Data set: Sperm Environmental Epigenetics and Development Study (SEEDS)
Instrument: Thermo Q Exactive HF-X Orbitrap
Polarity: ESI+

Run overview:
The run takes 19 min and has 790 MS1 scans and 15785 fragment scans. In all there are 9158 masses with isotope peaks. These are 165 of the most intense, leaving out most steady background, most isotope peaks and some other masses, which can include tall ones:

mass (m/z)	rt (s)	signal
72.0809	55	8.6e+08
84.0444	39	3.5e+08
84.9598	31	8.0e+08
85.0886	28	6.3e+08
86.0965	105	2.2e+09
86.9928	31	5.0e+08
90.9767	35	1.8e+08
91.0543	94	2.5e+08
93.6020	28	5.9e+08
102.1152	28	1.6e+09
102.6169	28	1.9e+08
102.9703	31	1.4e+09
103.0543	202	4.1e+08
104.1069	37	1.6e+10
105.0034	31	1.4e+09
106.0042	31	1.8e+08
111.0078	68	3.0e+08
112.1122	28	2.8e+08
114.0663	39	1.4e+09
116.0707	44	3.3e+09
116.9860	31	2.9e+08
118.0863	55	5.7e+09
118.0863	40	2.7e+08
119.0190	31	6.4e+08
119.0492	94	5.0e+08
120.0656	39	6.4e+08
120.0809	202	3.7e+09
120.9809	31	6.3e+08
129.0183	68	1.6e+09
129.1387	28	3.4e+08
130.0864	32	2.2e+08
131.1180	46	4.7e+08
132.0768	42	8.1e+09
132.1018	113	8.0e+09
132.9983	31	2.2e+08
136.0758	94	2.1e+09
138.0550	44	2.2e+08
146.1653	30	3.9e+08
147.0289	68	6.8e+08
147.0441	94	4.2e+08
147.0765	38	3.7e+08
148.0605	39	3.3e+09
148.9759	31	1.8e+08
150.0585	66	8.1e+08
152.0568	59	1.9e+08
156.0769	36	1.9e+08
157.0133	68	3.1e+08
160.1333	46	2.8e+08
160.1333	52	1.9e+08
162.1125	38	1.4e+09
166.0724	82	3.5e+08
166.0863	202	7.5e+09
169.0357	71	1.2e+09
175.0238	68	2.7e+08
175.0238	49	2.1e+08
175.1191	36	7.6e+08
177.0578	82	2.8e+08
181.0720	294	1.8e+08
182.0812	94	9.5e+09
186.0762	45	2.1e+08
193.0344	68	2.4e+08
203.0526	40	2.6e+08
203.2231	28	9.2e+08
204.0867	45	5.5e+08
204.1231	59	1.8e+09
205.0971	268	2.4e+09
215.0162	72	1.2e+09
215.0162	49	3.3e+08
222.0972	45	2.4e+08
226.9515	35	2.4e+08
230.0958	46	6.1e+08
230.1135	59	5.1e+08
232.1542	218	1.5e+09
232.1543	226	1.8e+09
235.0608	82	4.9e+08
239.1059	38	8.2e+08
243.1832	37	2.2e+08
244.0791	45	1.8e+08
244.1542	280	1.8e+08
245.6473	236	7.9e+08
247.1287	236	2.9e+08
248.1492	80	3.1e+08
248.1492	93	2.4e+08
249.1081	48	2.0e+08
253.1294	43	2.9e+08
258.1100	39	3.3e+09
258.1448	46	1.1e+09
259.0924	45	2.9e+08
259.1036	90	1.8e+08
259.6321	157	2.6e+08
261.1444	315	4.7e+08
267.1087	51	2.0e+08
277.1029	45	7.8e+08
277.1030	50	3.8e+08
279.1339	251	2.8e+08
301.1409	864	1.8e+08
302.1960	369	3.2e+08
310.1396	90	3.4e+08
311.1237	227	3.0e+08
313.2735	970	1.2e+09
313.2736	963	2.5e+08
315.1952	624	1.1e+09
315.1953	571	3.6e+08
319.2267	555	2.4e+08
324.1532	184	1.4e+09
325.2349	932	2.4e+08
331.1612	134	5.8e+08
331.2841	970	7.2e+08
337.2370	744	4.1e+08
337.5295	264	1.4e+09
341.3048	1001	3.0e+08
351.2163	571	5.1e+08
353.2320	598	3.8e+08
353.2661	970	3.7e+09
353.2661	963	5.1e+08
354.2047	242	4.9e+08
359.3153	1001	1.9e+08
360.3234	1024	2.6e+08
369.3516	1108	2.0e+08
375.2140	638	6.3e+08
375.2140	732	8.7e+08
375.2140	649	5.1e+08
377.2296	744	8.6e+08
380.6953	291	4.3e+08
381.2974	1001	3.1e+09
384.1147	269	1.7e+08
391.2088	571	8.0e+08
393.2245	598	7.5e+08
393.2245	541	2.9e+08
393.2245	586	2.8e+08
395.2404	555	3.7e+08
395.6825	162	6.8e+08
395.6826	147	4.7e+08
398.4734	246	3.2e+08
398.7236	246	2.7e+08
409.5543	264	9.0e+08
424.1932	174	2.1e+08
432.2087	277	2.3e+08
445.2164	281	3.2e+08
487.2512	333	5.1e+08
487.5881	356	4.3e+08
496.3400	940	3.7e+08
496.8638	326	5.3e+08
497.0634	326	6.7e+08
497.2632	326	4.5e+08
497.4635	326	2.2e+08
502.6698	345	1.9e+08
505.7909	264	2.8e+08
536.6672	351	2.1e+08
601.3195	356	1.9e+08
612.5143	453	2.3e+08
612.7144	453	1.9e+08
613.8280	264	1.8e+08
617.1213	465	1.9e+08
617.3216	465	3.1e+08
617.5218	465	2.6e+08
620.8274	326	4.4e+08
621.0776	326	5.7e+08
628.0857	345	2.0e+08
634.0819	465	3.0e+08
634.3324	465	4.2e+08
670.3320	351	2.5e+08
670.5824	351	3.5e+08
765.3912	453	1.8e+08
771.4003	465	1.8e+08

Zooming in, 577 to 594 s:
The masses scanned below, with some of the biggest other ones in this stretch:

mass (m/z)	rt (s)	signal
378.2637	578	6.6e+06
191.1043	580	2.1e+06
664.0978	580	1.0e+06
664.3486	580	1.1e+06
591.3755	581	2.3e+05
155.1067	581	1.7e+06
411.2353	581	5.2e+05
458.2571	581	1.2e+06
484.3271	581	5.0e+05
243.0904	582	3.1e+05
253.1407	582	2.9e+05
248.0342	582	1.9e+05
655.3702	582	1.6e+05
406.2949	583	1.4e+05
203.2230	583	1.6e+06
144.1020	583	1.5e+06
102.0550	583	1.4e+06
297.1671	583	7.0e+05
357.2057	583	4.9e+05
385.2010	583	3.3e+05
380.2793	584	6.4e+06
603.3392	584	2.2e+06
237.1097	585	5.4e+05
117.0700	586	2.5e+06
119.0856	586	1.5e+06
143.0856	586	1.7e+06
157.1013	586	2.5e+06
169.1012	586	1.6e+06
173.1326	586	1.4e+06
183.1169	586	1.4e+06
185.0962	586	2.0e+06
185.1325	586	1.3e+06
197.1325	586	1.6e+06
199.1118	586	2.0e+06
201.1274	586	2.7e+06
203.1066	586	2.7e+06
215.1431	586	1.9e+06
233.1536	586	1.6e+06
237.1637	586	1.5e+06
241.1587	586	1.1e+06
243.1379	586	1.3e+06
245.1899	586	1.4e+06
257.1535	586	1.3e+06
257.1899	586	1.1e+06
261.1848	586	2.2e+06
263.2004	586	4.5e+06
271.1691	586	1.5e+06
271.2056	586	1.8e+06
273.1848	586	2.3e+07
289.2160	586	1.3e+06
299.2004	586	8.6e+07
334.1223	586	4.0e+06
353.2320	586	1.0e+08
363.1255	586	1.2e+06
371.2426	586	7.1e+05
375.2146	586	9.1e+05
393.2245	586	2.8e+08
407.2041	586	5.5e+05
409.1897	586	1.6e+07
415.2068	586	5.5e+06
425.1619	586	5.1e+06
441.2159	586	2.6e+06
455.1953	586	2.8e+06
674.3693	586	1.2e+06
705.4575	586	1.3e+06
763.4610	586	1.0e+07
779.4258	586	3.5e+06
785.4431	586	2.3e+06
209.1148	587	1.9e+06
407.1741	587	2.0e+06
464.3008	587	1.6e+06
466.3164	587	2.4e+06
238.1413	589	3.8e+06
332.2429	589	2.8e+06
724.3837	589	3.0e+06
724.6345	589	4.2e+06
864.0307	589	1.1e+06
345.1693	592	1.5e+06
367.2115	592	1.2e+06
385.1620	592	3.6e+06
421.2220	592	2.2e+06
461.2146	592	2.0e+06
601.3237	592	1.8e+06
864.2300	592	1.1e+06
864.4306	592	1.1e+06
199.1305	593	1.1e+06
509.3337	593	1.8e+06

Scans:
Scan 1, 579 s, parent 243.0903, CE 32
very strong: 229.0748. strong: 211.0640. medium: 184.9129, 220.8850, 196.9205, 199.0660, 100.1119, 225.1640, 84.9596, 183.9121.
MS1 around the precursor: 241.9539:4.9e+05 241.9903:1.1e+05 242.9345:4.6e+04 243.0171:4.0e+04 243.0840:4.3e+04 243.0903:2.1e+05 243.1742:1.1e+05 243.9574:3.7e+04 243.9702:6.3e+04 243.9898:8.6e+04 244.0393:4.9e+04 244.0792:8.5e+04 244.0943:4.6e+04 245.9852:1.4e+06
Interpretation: Reads as metal adduct ion. This scan alone may not settle the call. (p = 0.87) The spectrum may be mixed.

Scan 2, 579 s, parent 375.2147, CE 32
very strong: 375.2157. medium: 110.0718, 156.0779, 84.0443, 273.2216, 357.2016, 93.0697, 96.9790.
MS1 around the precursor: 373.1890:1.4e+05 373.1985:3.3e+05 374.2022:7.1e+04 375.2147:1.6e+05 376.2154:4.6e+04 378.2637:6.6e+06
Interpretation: Composition C20H32NaO5+; not identified further. This ion alone may not settle the call. (p = 0.98).
Assigned peaks:
- 375.2157 = C20H32NaO5+ precursor
- 273.2216 = C19H29O+
- 93.0697 = C7H9+

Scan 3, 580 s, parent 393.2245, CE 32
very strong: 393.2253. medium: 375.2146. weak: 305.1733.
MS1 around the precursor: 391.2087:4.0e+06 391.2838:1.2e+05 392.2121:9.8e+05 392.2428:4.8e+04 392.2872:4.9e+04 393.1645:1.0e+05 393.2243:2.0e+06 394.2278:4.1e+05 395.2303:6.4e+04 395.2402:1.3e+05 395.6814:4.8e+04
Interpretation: Composition C20H34NaO6+; not identified further. This scan alone may not settle the call. (p = 0.98).
Candidates for C20H34O6 [M+Na]+, with the chance of each:
- 6-keto-PGF1a, CCCCCC(O)C=CC1C(O)CC(O)C1CC(=O)CCCCC(=O)O: 0.27
- CC1(O)CC23CC1CCC2C(C)(O)C1CC(O)C(C)(C)C1(O)C(O)C3O: 0.05
- grayanotoxin III, CC1(O)CC23CC(O)C4(O)C(CC(O)C4(C)C)C(C)(O)C2CCC1C3O: 0.04
- something else: 0.64
Assigned peaks:
- 393.2253 = C20H34NaO6+ precursor
- 375.2146 = C20H32NaO5+
- 305.1733 = C16H26NaO4+

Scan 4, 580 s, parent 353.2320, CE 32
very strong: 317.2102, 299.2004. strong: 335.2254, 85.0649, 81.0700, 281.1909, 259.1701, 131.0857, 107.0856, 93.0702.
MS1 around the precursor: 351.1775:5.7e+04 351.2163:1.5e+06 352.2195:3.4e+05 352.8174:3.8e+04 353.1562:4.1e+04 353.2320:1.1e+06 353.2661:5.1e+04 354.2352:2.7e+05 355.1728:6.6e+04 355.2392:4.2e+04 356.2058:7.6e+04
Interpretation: Composition C20H33O5+; not identified further. (p = 1.00).
Candidates, with the chance of each:
- PGI2, CCCCCC(O)C=CC1C(O)CC2OC(=CCCCC(=O)O)CC21 as [M+H]+: 0.07
- PGF3alpha (LMFA03010138), CCC=CCC(O)C=CC1C(O)CC(O)C1CC=CCCCC(=O)O as [M+H]+: 0.04
- 20-hydroxy-PGF2alpha (LMFA03010029), O=C(O)CCCC=CCC1C(O)CC(O)C1C=CC(O)CCCCCO as [M+H-H2O]+: 0.04
- something else: 0.85
Assigned peaks:
- 317.2102 = C20H29O3+
- 299.2004 = C20H27O2+
- 281.1909 = C20H25O+
- 259.1701 = C17H23O2+
- 131.0857 = C10H11+
- 107.0856 = C8H11+
- 93.0702 = C7H9+
- 85.0649 = C5H9O+
- 81.0700 = C6H9+

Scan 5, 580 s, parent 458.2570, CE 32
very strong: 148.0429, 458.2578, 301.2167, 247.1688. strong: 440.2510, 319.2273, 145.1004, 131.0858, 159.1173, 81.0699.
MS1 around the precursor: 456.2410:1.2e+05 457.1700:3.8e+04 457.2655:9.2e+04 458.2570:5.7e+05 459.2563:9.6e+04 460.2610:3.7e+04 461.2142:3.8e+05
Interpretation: Composition C23H40NO6S+; not identified further. (p = 0.99).
Assigned peaks:
- 458.2578 = C23H40NO6S+ precursor
- 319.2273 = C20H31O3+
- 301.2167 = C20H29O2+
- 247.1688 = C16H23O2+
- 159.1173 = C12H15+
- 148.0429 = C5H10NO2S+
- 145.1004 = C11H13+
- 131.0858 = C10H11+
- 81.0699 = C6H9+

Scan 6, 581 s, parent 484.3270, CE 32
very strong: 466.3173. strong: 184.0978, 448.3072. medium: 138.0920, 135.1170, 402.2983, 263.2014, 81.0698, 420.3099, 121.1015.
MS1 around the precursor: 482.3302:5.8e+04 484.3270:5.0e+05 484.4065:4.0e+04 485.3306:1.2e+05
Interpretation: Likely formula C26H45NO7 ([M+H]+, ion C26H46NO7+). (p = 0.95).
Assigned peaks:
- 466.3173 = C26H44NO6+
- 448.3072 = C26H42NO5+
- 420.3099 = C25H42NO4+
- 263.2014 = C17H27O2+
- 184.0978 = C9H14NO3+
- 138.0920 = C8H12NO+
- 135.1170 = C10H15+
- 121.1015 = C9H13+
- 81.0698 = C6H9+

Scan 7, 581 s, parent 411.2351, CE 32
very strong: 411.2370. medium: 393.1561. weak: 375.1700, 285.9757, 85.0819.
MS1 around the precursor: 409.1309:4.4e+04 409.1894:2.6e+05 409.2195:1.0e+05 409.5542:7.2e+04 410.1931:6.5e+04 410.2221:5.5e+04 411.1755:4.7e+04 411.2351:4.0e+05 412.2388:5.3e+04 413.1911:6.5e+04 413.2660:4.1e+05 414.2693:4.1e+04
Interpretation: Ion formula probably C20H36NaO7+. This ion alone may not settle the call.

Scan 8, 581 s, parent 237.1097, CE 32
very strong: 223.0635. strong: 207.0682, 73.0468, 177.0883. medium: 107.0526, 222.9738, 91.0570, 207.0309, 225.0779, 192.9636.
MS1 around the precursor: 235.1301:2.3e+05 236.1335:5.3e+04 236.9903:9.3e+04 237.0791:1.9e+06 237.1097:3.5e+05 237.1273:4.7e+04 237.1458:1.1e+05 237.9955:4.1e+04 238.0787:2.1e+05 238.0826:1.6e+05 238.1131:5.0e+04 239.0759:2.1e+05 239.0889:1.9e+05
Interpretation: Reads as siloxane background ion. (p = 0.95) The spectrum may be mixed.

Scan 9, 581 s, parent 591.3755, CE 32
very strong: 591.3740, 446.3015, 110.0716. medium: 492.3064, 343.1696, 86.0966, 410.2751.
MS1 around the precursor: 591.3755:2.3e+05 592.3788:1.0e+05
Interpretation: Fragments with one fitting formula: 110.0716 C5H8N3+, 86.0966 C5H12N+.

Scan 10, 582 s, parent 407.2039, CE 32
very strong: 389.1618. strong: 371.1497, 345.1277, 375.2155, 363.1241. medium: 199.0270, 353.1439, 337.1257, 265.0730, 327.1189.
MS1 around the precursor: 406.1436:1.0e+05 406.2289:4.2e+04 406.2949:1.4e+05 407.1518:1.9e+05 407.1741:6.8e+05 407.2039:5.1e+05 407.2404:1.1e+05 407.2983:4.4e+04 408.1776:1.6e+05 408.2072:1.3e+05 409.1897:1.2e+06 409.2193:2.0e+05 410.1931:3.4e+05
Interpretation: Ion formula probably C20H32NaO7+. This ion alone may not settle the call. The spectrum may be mixed.

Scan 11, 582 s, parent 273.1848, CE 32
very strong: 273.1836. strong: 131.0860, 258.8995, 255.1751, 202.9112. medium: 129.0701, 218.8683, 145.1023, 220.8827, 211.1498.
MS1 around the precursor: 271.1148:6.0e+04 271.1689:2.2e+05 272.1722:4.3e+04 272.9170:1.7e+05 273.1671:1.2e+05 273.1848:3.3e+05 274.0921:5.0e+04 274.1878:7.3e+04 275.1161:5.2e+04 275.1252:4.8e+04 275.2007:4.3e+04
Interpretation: Composition C18H25O2+; not identified further. This scan alone may not settle the call.

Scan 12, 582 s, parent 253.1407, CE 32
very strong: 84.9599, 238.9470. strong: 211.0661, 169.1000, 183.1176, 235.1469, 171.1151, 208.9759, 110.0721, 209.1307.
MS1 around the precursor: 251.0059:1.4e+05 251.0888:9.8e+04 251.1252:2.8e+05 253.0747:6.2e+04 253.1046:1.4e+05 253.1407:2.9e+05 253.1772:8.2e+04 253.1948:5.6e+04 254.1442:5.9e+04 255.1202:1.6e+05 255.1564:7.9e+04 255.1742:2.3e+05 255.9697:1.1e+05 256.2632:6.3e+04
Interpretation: Reads as inorganic or metal-containing ion. This scan alone may not settle the call. (p = 0.78) The spectrum may be mixed.

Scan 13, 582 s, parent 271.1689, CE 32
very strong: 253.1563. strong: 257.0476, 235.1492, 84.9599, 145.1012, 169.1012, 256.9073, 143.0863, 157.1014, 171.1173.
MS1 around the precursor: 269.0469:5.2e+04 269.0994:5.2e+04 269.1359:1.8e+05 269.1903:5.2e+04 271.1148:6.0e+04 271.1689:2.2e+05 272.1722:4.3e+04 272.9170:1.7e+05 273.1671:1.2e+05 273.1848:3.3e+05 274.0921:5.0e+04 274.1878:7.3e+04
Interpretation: Mass differences fit 2 H2O to 235.1492. Fragments with one fitting formula: 171.1173 C13H15+, 169.1012 C13H13+, 157.1014 C12H13+, 145.1012 C11H13+, 143.0863 C11H11+.

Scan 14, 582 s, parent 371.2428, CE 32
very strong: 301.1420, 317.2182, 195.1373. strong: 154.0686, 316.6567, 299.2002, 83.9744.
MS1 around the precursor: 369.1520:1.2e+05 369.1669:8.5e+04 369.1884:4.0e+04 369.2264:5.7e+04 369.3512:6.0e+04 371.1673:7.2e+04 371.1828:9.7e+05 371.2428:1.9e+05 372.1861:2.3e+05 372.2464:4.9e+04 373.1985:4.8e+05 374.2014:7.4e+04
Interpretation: Comes out with scan 3, and together they fit one molecule, C20H34O6, as [M+Na]+ there and [M+H]+ here. So this ion is probably C20H35O6+.

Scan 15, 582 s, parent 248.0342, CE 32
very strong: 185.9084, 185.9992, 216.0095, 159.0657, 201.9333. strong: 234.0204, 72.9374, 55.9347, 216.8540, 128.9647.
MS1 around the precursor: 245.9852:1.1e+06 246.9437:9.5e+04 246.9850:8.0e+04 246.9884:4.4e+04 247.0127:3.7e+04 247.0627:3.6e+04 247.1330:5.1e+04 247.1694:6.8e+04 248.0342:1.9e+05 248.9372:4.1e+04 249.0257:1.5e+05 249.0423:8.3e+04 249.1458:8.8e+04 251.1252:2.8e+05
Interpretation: Reads as inorganic or metal-containing ion. (p = 0.80)

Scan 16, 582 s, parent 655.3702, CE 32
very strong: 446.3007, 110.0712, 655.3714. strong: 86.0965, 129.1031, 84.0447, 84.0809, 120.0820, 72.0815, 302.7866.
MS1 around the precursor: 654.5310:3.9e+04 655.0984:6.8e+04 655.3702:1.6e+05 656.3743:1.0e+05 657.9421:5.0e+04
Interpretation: Fragments with one fitting formula: 110.0712 C5H8N3+, 86.0965 C5H12N+, 84.0809 C5H10N+, 84.0447 C4H6NO+.

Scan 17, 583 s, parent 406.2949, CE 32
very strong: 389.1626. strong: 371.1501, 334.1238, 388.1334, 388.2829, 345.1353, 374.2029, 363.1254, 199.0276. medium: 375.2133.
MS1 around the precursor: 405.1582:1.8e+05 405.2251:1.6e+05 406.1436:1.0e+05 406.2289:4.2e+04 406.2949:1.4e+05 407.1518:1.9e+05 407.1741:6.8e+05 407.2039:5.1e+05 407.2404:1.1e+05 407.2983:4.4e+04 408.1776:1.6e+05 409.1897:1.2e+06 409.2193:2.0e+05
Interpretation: Ion formula probably C24H40NO4+. This scan alone may not settle the call. Much of the strong signal is not assigned to this ion. The spectrum may be mixed.

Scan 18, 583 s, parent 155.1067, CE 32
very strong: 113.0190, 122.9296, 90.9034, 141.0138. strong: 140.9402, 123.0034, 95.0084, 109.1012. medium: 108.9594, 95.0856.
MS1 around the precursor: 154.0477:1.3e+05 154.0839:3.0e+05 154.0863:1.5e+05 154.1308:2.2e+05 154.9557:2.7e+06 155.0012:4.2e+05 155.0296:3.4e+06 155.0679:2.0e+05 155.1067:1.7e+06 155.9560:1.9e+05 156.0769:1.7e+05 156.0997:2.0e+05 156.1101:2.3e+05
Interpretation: Composition C9H15O2+; not identified further. May be an in-source fragment. Much of the strong signal is not assigned to this ion. The spectrum may be mixed.

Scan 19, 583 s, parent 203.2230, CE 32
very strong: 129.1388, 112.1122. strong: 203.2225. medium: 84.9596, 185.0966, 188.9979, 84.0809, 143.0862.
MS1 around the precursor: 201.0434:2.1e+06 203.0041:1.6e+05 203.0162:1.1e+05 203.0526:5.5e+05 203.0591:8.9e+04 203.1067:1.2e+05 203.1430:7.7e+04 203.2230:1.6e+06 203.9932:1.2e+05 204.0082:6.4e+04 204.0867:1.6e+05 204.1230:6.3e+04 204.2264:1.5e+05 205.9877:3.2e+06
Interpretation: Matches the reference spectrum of Spermine. Formula C10H26N4, ion [M+H]+, structure NCCCNCCCCNCCCN.
Assigned peaks:
- 203.2225 = C10H27N4+ precursor
- 129.1388 = C7H17N2+
- 84.0809 = C5H10N+

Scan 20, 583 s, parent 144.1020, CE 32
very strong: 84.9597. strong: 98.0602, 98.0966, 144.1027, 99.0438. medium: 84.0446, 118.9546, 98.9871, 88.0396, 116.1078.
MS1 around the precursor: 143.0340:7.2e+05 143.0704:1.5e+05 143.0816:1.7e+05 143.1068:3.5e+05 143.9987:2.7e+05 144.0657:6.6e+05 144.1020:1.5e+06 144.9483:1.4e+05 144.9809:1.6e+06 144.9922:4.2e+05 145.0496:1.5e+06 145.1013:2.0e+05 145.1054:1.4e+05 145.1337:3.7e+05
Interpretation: Composition C7H14NO2+; not identified further.

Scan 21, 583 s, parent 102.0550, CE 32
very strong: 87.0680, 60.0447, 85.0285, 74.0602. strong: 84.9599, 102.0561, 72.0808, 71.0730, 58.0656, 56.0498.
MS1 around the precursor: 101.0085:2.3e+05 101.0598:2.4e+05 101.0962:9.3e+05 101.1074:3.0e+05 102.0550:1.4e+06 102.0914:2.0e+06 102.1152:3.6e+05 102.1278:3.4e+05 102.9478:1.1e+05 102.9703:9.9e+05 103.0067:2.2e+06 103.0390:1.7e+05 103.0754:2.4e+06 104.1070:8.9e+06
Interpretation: Composition C4H8NO2+; not identified further. May be an in-source fragment. (p = 0.98) The spectrum may be mixed.
Assigned peaks:
- 102.0561 = C4H8NO2+ precursor
- 85.0285 = C4H5O2+
- 74.0602 = C3H8NO+
- 60.0447 = C2H6NO+
- 58.0656 = C3H8N+
- 56.0498 = C3H6N+

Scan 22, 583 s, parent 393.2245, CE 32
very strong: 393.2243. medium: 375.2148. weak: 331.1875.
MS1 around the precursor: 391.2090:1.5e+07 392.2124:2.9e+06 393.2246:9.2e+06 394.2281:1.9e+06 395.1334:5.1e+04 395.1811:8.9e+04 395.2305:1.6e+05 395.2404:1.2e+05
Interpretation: Composition C20H34NaO6+; not identified further. (p = 1.00).
Candidates for C20H34O6 [M+Na]+, with the chance of each:
- 6-keto-PGF1a, CCCCCC(O)C=CC1C(O)CC(O)C1CC(=O)CCCCC(=O)O: 0.30
- CC1(O)CC23CC1CCC2C(C)(O)C1CC(O)C(C)(C)C1(O)C(O)C3O: 0.05
- grayanotoxin III, CC1(O)CC23CC(O)C4(O)C(CC(O)C4(C)C)C(C)(O)C2CCC1C3O: 0.04
- something else: 0.61
Assigned peaks:
- 393.2243 = C20H34NaO6+ precursor
- 375.2148 = C20H32NaO5+
- 331.1875 = C18H28NaO4+

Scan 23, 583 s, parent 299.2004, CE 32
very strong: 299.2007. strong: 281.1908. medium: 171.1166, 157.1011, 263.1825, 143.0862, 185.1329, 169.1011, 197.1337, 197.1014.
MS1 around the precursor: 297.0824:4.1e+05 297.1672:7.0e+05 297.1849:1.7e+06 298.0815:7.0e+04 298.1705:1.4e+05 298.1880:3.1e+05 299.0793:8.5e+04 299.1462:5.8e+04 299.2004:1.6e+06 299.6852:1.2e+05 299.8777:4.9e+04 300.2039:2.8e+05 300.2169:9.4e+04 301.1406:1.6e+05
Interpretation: Composition C20H27O2+; not identified further. (p = 1.00).
Assigned peaks:
- 299.2007 = C20H27O2+ precursor
- 281.1908 = C20H25O+
- 185.1329 = C14H17+
- 171.1166 = C13H15+
- 169.1011 = C13H13+
- 157.1011 = C12H13+
- 143.0862 = C11H11+

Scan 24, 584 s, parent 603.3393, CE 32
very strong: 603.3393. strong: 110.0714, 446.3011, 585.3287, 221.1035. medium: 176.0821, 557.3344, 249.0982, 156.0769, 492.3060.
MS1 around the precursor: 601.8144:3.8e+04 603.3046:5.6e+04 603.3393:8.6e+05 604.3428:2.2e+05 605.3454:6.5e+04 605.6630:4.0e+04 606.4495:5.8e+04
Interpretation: Ion formula probably C31H47N4O8+. (p = 0.78).
Assigned peaks:
- 603.3393 = C31H47N4O8+ precursor
- 585.3287 = C31H45N4O7+
- 557.3344 = C30H45N4O6+
- 492.3060 = C26H42N3O6+
- 446.3011 = C25H40N3O4+
- 249.0982 = C11H13N4O3+
- 221.1035 = C10H13N4O2+
- 176.0821 = C9H10N3O+
- 156.0769 = C6H10N3O2+
- 110.0714 = C5H8N3+

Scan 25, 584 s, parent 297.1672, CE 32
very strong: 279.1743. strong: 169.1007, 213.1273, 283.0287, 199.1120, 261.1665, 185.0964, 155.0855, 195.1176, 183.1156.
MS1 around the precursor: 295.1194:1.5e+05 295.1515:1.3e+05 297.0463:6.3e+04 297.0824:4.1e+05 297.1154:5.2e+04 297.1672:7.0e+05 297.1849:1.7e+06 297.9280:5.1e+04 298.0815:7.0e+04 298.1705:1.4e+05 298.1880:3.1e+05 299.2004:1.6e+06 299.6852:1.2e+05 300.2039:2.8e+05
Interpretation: Ion formula probably C14H26NaO5+. The call may need more than this one scan. The spectrum may be mixed.

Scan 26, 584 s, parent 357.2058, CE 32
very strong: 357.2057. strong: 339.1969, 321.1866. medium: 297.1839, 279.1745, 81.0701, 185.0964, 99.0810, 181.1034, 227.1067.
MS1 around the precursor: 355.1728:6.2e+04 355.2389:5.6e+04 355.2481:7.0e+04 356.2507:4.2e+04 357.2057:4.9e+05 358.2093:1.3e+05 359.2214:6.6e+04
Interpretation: Composition C22H29O4+; not identified further. (p = 0.91).
Assigned peaks:
- 357.2057 = C22H29O4+ precursor
- 339.1969 = C22H27O3+
- 279.1745 = C20H23O+
- 227.1067 = C15H15O2+
- 185.0964 = C13H13O+
- 99.0810 = C6H11O+
- 81.0701 = C6H9+

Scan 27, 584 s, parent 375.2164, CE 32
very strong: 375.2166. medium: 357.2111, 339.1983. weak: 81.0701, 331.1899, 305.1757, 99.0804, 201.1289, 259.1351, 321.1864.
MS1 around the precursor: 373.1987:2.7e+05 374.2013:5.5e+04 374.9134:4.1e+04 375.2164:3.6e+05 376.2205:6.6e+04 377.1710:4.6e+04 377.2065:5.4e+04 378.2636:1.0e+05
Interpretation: Comes out with scan 3, whose fragments include this mass, so it may be a piece broken off in the ion source. Going by this scan only: Ion formula probably C22H31O5+.

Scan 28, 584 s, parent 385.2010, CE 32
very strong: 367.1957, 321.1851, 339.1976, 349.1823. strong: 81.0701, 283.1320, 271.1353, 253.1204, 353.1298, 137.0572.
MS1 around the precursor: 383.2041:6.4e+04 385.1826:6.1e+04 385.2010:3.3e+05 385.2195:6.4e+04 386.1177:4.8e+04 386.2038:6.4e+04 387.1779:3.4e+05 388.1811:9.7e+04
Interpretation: Composition C23H29O5+; not identified further.

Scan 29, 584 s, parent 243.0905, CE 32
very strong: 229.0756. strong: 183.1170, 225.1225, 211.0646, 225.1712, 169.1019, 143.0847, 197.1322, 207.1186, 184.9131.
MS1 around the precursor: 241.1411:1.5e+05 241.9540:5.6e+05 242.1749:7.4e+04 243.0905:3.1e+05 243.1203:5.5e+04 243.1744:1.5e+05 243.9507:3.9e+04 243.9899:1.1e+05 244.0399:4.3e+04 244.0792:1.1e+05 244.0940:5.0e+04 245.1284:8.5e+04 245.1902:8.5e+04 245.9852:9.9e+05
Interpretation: Mass differences fit CH4O to 211.0646. Fragments with one fitting formula: 169.1019 C13H13+.

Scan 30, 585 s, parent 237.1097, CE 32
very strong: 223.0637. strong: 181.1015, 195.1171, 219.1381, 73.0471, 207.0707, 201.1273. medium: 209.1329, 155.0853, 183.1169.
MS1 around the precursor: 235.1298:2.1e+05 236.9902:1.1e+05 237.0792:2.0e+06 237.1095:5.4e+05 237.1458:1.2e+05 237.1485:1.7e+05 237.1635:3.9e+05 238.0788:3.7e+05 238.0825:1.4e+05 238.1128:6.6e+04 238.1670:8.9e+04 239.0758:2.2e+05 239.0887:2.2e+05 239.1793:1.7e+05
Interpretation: Reads as siloxane background ion. This scan alone may not settle the call. (p = 0.93) The spectrum may be mixed.

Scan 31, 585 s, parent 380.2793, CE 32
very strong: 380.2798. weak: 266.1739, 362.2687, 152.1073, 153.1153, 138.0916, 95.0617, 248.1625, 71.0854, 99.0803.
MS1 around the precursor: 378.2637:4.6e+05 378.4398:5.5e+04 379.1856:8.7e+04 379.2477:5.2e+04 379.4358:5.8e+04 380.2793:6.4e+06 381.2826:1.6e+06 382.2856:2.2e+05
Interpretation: Composition C22H38NO4+; not identified further. (p = 0.99).
Assigned peaks:
- 380.2798 = C22H38NO4+ precursor
- 362.2687 = C22H36NO3+
- 152.1073 = C9H14NO+
- 138.0916 = C8H12NO+
- 99.0803 = C6H11O+
- 71.0854 = C5H11+

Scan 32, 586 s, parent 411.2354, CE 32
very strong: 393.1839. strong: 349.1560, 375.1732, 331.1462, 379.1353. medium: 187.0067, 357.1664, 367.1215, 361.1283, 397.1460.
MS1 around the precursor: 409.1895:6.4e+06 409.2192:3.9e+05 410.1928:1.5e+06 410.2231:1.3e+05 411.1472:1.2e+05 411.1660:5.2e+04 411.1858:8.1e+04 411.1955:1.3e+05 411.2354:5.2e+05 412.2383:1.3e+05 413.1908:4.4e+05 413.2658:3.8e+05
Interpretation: Ion formula probably C20H36NaO7+. This ion alone may not settle the call. Much of the strong signal is not assigned to this ion.

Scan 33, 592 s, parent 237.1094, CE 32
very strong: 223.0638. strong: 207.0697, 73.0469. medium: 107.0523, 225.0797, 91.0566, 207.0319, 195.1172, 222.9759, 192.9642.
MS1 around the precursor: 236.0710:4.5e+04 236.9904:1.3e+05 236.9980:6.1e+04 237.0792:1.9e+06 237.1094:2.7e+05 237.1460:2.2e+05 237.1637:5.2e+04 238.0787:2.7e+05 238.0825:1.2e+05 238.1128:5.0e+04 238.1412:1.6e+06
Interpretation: Reads as siloxane background ion. (p = 0.95) The spectrum may be mixed.

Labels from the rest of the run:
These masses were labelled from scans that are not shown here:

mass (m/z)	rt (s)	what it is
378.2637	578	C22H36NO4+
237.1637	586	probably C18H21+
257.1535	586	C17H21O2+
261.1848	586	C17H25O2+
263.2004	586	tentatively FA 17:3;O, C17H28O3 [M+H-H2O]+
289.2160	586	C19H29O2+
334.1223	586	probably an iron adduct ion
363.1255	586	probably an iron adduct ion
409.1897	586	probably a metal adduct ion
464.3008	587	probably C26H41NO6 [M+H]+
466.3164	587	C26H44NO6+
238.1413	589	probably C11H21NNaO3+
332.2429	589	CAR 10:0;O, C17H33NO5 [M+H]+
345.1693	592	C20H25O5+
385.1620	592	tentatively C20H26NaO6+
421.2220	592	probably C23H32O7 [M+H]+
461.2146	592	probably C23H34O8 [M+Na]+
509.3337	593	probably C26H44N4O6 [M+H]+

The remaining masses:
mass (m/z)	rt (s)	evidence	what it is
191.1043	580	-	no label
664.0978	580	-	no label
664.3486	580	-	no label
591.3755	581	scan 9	no label
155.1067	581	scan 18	probably C9H15O2+ (the spectrum may be mixed)
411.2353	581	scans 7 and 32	tentatively C20H36NaO7+
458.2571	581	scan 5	C23H40NO6S+
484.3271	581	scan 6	probably C26H45NO7 [M+H]+
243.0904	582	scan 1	probably a metal adduct ion
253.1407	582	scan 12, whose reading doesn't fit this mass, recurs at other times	no label (perhaps background, or a peak's tail)
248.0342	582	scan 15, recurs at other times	probably an inorganic or metal-containing ion (perhaps background, or a peak's tail)
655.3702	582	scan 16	no label
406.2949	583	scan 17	tentatively C24H40NO4+ (the spectrum may be mixed)
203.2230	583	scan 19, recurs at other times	putatively Spermine, C10H26N4 [M+H]+ (perhaps background, or a peak's tail)
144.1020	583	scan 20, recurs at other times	probably C7H14NO2+ (perhaps background, or a peak's tail)
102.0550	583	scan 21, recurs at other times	C4H8NO2+ (the spectrum may be mixed) (perhaps background, or a peak's tail)
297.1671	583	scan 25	tentatively C14H26NaO5+ (the spectrum may be mixed)
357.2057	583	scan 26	C22H29O4+
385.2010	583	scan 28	probably C23H29O5+
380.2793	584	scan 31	C22H38NO4+
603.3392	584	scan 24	tentatively C31H47N4O8+
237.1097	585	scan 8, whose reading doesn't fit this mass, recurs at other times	no label (perhaps background, or a peak's tail)
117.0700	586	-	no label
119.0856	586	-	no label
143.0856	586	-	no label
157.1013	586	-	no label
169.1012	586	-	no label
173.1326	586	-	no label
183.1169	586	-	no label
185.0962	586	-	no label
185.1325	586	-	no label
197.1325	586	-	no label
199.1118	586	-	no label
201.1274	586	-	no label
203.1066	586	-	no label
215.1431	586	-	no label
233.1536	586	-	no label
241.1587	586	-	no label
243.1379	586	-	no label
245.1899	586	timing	probably [M+H-2H2O]+ of the molecule that gives 263.2004 (tentatively FA 17:3;O)
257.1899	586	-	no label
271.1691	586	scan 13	no label
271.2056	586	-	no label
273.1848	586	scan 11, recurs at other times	probably C18H25O2+ (perhaps background, or a peak's tail)
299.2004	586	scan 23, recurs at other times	C20H27O2+ (perhaps background, or a peak's tail)
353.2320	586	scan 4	C20H33O5+
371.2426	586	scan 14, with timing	probably [M+H]+ of the molecule that gives 393.2245 (C20H34O6)
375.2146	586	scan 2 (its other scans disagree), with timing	C20H32NaO5+, probably an in-source fragment of the molecule that gives 393.2245 (C20H34O6)
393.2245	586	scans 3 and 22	probably C20H34NaO6+, which with 371.2426, 415.2068, 763.4610 and 375.2146 fits [M+Na]+ of C20H34O6
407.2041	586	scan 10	tentatively C20H32NaO7+ (the spectrum may be mixed)
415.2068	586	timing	probably [M+2Na-H]+ of the molecule that gives 393.2245 (C20H34O6)
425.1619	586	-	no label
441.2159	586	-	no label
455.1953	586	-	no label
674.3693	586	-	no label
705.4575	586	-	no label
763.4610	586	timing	probably [2M+Na]+ of the molecule that gives 393.2245 (C20H34O6)
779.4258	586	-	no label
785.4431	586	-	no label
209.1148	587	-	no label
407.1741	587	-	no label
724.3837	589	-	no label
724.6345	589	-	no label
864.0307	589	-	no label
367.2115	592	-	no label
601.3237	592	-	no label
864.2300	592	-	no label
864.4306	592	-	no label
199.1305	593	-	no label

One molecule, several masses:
- At 586 s, 2 masses probably come from one molecule, tentatively FA 17:3;O (C17H28O3): 263.2004 [M+H-H2O]+ and 245.1899 [M+H-2H2O]+.
- At 586 s, 5 masses probably come from one molecule, C20H34O6: 393.2245 [M+Na]+, 371.2426 [M+H]+, 415.2068 [M+2Na-H]+, 763.4610 [2M+Na]+ and 375.2146 fragment.